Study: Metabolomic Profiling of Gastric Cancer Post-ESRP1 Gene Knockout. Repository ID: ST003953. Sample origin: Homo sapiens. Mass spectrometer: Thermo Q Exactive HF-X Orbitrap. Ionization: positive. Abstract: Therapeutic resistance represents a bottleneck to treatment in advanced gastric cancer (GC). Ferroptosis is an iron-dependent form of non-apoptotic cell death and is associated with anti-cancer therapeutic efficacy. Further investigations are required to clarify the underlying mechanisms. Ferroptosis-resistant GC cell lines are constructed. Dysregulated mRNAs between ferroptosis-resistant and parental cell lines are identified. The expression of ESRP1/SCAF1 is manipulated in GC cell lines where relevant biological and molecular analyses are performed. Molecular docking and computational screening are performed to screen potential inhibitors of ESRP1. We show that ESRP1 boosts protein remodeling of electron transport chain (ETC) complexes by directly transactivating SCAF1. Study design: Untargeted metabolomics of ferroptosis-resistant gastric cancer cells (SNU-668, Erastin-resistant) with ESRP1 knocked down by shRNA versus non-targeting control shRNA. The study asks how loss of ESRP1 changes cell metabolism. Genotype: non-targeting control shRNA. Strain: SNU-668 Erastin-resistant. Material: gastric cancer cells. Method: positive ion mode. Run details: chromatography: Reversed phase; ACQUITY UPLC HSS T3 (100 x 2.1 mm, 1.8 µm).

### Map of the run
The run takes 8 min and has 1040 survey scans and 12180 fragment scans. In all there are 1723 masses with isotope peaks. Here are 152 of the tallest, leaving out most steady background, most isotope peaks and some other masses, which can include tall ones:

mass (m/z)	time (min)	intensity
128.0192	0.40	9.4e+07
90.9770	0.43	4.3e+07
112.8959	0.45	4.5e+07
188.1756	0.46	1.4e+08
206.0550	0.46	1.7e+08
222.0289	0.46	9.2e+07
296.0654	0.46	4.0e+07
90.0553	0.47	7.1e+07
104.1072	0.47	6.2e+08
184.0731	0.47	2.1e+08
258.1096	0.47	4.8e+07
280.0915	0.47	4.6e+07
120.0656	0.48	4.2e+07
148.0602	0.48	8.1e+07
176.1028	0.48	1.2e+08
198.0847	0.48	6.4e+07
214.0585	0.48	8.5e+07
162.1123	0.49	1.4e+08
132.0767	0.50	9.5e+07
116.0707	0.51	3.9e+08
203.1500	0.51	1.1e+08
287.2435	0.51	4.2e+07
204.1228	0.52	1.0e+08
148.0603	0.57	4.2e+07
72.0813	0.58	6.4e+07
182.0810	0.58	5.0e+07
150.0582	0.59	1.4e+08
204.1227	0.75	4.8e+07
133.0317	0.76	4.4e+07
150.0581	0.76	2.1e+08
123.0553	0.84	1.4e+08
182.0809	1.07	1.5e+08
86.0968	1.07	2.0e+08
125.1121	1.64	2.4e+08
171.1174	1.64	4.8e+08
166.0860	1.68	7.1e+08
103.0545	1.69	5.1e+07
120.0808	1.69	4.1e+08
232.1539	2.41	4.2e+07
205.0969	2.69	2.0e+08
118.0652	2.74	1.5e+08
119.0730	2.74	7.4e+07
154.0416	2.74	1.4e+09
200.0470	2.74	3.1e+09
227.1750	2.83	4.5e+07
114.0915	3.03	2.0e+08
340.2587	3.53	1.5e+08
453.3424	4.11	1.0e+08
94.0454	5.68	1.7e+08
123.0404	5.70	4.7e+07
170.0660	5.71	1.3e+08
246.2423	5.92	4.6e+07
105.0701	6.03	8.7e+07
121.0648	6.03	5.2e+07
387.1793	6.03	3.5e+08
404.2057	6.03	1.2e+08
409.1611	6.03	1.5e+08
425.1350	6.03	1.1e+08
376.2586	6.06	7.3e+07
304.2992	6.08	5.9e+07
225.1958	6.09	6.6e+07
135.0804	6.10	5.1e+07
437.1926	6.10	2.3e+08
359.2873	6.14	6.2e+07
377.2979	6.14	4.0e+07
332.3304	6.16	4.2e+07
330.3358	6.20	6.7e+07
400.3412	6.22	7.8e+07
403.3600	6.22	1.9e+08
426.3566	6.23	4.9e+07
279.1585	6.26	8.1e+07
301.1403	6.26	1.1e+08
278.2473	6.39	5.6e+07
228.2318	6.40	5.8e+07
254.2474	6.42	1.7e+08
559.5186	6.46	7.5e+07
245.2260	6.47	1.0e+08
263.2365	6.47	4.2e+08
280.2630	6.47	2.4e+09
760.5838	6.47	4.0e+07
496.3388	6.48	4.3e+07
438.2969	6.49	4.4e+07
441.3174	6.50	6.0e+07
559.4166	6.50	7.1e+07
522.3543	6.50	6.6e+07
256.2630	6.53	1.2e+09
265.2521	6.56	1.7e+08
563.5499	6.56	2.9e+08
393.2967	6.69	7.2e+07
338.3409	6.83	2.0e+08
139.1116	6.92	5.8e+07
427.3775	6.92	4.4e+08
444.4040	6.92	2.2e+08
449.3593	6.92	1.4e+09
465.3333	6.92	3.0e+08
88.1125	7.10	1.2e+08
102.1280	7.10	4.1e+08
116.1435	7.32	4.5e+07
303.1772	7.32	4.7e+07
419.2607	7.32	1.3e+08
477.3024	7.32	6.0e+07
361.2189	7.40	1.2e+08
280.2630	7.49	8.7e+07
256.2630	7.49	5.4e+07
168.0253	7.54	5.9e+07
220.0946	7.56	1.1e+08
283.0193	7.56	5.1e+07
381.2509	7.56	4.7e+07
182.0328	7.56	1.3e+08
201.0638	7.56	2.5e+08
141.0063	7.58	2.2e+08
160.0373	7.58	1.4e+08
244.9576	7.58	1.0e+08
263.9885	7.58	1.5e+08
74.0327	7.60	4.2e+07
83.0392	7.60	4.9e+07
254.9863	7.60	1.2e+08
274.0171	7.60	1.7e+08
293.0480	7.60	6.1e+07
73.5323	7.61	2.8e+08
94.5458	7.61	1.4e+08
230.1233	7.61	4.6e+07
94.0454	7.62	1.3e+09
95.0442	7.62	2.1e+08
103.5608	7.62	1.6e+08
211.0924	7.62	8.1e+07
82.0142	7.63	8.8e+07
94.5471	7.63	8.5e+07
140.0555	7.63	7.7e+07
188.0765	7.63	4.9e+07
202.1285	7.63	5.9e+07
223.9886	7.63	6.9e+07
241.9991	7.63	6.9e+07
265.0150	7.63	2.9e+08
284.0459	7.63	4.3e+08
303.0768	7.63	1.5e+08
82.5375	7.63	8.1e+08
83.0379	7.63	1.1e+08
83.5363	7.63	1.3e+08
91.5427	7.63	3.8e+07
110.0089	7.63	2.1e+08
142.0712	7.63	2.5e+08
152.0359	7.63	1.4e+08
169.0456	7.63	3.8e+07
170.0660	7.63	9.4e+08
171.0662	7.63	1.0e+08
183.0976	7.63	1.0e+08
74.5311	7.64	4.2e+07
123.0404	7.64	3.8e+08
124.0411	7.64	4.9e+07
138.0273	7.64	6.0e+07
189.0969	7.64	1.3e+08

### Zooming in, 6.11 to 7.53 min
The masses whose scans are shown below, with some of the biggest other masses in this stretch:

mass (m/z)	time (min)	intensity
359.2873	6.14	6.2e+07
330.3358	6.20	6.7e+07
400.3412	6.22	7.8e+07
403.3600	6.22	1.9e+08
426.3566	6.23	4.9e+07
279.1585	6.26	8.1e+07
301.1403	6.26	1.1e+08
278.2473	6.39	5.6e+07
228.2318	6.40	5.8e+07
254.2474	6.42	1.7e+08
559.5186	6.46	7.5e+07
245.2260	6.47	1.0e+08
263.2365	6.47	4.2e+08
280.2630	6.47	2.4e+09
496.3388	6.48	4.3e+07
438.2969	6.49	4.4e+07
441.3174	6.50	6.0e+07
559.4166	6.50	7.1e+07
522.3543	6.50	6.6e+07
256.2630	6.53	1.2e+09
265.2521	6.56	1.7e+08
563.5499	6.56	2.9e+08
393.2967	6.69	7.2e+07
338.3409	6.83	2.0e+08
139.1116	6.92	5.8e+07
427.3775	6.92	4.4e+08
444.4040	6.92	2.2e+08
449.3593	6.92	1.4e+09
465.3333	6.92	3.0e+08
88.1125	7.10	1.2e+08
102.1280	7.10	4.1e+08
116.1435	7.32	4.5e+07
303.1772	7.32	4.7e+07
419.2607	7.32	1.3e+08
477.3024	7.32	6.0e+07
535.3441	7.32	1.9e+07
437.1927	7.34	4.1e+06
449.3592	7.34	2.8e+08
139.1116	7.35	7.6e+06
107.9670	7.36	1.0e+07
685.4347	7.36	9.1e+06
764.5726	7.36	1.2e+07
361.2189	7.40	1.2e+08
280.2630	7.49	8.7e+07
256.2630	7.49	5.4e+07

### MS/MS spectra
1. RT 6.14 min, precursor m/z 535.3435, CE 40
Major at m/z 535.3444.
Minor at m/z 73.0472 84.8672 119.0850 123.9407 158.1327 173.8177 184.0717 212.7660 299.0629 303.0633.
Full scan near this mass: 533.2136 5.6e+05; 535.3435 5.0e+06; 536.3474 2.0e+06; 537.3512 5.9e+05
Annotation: Reads as siloxane background ion. A better scan would help confirm this.

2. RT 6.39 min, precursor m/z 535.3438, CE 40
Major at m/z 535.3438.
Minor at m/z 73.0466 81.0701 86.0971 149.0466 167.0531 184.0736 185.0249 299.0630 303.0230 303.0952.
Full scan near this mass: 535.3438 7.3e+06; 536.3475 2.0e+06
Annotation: Reads as siloxane background ion. A better scan would help confirm this.

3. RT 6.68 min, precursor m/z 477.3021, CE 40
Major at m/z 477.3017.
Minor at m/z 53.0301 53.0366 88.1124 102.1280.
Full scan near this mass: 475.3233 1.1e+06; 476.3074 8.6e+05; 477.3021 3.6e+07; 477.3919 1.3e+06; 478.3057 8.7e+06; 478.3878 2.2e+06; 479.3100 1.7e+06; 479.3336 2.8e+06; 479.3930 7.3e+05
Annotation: The ion is C22H46NaO9+. Another ion of the same compound would help confirm this.

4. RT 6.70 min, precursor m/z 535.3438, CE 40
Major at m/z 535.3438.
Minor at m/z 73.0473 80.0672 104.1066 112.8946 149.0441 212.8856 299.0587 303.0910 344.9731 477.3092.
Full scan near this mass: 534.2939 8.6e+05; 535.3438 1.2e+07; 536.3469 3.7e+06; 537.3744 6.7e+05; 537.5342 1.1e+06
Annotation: Reads as siloxane background ion.

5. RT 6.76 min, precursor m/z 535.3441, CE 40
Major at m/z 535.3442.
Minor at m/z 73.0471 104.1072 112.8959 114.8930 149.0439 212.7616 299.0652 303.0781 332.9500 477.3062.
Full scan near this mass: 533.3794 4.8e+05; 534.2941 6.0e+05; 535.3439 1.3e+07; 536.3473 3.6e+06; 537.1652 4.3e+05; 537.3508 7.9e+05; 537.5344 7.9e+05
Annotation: Reads as siloxane background ion. A better scan would help confirm this.

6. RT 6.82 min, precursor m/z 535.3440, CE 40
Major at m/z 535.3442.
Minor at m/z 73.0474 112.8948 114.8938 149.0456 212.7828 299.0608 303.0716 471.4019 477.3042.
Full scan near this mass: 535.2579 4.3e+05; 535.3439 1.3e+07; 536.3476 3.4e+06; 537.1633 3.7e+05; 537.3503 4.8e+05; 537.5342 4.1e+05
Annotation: Reads as siloxane background ion. A better scan would help confirm this.

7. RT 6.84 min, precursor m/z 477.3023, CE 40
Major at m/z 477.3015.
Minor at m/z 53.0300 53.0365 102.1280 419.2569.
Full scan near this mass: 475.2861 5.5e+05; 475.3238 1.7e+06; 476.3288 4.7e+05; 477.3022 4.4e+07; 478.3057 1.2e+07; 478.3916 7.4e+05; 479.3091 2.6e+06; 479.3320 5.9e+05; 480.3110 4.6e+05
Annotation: The ion is C22H46NaO9+. Another ion of the same compound would help confirm this.

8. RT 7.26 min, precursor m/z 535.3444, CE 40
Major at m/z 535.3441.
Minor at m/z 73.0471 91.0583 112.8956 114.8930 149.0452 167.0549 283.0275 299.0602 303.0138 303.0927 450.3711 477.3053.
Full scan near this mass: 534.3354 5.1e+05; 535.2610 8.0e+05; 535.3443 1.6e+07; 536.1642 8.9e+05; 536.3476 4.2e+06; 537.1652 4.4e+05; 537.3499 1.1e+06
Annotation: Reads as siloxane background ion.

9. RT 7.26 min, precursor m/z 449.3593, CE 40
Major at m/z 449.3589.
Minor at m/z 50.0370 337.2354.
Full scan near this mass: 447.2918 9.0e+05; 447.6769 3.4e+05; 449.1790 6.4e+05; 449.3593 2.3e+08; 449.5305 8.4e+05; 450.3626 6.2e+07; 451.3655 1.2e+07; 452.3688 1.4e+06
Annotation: Ion C26H50NaO4+, likely [M+Na]+ of C26H50O4; structure open. Likely class: Fatty Acyls.
Peak assignments: 337.2354 C18H34NaO4+; 449.3589 C26H50NaO4+ precursor
Candidates for C26H50O4 [M+Na]+, with the chance of each: 16% bis (2ethylhexyl) sebacate, CCCCC(CC)COC(=O)CCCCCCCCC(=O)OCC(CC)CCCC; 12% Dioctyl sebacate, CCCCCCCCOC(=O)CCCCCCCCC(=O)OCCCCCCCC; 7% bis(6-methylheptyl) decanedioate, CC(C)CCCCCOC(=O)CCCCCCCCC(=O)OCCCCCC(C)C; 65% not listed

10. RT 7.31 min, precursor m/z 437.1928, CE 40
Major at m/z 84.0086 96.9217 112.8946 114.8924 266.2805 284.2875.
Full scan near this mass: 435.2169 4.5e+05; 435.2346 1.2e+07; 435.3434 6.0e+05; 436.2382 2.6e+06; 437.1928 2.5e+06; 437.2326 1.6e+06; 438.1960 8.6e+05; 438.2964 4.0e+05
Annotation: The ion is C24H30NaO6+. Another ion of the same compound would help confirm this.

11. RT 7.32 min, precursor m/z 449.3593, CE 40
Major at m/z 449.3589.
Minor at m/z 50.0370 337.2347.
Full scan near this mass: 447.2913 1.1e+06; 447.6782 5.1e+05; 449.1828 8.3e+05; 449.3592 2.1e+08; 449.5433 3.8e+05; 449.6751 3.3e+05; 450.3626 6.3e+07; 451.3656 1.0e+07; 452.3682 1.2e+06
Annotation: Ion C26H50NaO4+, likely [M+Na]+ of C26H50O4; structure open. Likely class: Fatty Acyls.
Peak assignments: 337.2347 C18H34NaO4+; 449.3589 C26H50NaO4+ precursor
Candidates for C26H50O4 [M+Na]+, with the chance of each: 16% bis (2ethylhexyl) sebacate, CCCCC(CC)COC(=O)CCCCCCCCC(=O)OCC(CC)CCCC; 12% Dioctyl sebacate, CCCCCCCCOC(=O)CCCCCCCCC(=O)OCCCCCCCC; 7% bis(6-methylheptyl) decanedioate, CC(C)CCCCCOC(=O)CCCCCCCCC(=O)OCCCCCC(C)C; 65% not listed

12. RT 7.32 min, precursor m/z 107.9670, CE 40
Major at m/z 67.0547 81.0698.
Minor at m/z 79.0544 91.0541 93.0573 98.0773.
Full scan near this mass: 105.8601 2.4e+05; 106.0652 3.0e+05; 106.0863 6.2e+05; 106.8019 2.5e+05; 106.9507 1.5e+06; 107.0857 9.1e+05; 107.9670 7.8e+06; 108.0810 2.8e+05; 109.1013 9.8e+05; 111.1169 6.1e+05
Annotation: No confident formula. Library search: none.

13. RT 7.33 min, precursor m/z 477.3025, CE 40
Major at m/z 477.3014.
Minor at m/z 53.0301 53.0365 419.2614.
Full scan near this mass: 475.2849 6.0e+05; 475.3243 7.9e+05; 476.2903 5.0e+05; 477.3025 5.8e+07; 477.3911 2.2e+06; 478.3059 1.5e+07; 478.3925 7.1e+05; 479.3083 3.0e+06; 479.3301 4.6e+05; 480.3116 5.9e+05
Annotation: Ion C22H46NaO9+, likely [M+Na]+ of C22H46O9; structure open. Likely class: Organooxygen compounds. Another ion of the same compound would help confirm this.
Peak assignments: 419.2614 C19H40NaO8+ loss of C3H6O; 477.3014 C22H46NaO9+ precursor

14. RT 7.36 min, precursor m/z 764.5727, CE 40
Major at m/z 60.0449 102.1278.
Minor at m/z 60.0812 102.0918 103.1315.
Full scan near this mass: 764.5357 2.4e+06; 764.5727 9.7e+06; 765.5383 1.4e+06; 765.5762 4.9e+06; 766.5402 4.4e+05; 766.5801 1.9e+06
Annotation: By mass alone: 102.1278 C6H16N+, 60.0812 C3H10N+, 60.0449 C2H6NO+. No confident formula. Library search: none.

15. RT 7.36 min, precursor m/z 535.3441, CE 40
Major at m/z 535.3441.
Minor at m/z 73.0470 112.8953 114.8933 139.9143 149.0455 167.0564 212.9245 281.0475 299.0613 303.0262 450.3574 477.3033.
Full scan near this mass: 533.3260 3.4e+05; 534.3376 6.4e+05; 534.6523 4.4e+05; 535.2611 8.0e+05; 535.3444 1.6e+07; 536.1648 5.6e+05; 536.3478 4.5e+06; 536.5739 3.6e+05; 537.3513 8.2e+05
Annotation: By mass alone: 167.0564 C6H7N4O2+, 149.0455 C6H5N4O+. No confident formula. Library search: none.

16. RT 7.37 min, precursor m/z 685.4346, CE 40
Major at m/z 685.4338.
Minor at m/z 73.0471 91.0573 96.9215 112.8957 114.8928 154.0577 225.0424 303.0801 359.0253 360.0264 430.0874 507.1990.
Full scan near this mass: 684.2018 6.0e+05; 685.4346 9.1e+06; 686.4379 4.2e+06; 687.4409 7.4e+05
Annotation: The ion is C42H63NaO4P+. Another ion of the same compound would help confirm this.

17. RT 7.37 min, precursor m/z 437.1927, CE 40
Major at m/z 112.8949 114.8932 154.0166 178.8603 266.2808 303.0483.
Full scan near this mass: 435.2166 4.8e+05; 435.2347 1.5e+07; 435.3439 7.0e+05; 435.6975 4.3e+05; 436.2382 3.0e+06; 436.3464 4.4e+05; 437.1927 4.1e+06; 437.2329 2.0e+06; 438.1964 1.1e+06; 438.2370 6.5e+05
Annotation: The ion is C24H30NaO6+. Another ion of the same compound would help confirm this.

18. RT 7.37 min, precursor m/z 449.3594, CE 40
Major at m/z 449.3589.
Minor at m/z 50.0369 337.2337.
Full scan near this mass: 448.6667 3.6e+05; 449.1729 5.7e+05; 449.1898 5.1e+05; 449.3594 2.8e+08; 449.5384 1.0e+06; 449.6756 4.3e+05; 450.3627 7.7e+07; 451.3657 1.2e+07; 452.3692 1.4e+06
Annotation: Ion C26H50NaO4+, likely [M+Na]+ of C26H50O4; structure open.

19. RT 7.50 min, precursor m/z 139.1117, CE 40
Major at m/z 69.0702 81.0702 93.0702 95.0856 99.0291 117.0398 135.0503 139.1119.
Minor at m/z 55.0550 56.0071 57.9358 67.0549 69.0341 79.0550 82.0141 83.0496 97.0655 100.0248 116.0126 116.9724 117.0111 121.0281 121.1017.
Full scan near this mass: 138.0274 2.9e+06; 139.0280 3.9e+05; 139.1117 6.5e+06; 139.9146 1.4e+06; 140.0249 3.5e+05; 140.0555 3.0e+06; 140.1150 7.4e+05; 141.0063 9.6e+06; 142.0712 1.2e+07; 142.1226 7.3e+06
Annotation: The ion is C9H15O+. Possibly formed in the source.
Peak assignments: 55.0550 C4H7+ loss of C5H8O; 67.0549 C5H7+ loss of C4H8O; 69.0341 C4H5O+ loss of C5H10; 69.0702 C5H9+ loss of C4H6O; 79.0550 C6H7+ loss of C3H8O; 81.0702 C6H9+ loss of C3H6O; 83.0496 C5H7O+ loss of C4H8; 93.0702 C7H9+ loss of C2H6O; 95.0856 C7H11+ loss of C2H4O; 97.0655 C6H9O+ loss of C3H6; 121.1017 C9H13+ loss of H2O; 139.1119 C9H15O+ precursor

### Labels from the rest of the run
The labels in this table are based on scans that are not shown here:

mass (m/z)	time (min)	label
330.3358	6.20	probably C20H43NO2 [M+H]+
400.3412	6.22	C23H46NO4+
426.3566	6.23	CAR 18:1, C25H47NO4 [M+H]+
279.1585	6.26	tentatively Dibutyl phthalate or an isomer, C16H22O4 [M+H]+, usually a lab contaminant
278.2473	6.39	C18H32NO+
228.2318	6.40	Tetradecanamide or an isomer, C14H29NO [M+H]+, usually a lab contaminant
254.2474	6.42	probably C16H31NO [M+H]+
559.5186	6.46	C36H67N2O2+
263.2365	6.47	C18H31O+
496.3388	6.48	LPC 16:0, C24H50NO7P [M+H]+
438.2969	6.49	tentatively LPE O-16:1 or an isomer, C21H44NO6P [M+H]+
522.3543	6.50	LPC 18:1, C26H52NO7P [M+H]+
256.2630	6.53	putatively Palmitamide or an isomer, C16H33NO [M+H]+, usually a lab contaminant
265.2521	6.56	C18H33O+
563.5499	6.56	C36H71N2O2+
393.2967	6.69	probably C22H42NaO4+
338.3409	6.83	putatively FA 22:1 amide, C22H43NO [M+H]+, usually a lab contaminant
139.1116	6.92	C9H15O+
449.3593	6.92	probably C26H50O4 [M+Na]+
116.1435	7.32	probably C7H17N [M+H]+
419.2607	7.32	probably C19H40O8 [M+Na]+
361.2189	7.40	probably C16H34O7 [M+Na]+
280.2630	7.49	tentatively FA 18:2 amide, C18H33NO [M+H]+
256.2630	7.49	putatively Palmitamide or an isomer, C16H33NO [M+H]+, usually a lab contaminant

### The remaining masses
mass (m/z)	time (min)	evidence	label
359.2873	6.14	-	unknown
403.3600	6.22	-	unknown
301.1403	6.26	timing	probably [M+Na]+ of the molecule that gives 279.1585 (tentatively Dibutyl phthalate or an isomer), usually a lab contaminant
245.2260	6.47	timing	probably [M+H-H2O]+ of the molecule that gives 263.2365 (C18H30O)
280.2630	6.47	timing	probably [M+NH4]+ of the molecule that gives 263.2365 (C18H30O)
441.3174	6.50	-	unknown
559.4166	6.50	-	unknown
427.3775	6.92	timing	probably [M+H]+ of the molecule that gives 449.3593 (C26H50O4)
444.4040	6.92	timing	probably [M+NH4]+ of the molecule that gives 449.3593 (C26H50O4)
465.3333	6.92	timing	probably [M+K]+ of the molecule that gives 449.3593 (C26H50O4)
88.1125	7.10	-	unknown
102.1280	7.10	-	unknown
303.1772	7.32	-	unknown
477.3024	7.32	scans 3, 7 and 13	probably C22H46O9 [M+Na]+
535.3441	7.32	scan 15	unknown
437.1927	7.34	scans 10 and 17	probably C24H30NaO6+
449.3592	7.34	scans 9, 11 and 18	probably C26H50O4 [M+Na]+
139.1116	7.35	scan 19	C9H15O+
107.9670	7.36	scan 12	unknown
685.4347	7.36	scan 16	probably C42H63NaO4P+
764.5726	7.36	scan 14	unknown

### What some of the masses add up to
- At 6.26 min, 2 masses probably come from one molecule, tentatively Dibutyl phthalate or an isomer (C16H22O4), usually a lab contaminant: 279.1585 [M+H]+ and 301.1403 [M+Na]+.
- At 6.47 min, 3 masses probably come from one molecule, C18H30O: 263.2365 [M+H]+, 280.2630 [M+NH4]+ and 245.2260 [M+H-H2O]+.
- At 6.92 min, 4 masses probably come from one molecule, C26H50O4: 449.3593 [M+Na]+, 427.3775 [M+H]+, 444.4040 [M+NH4]+ and 465.3333 [M+K]+.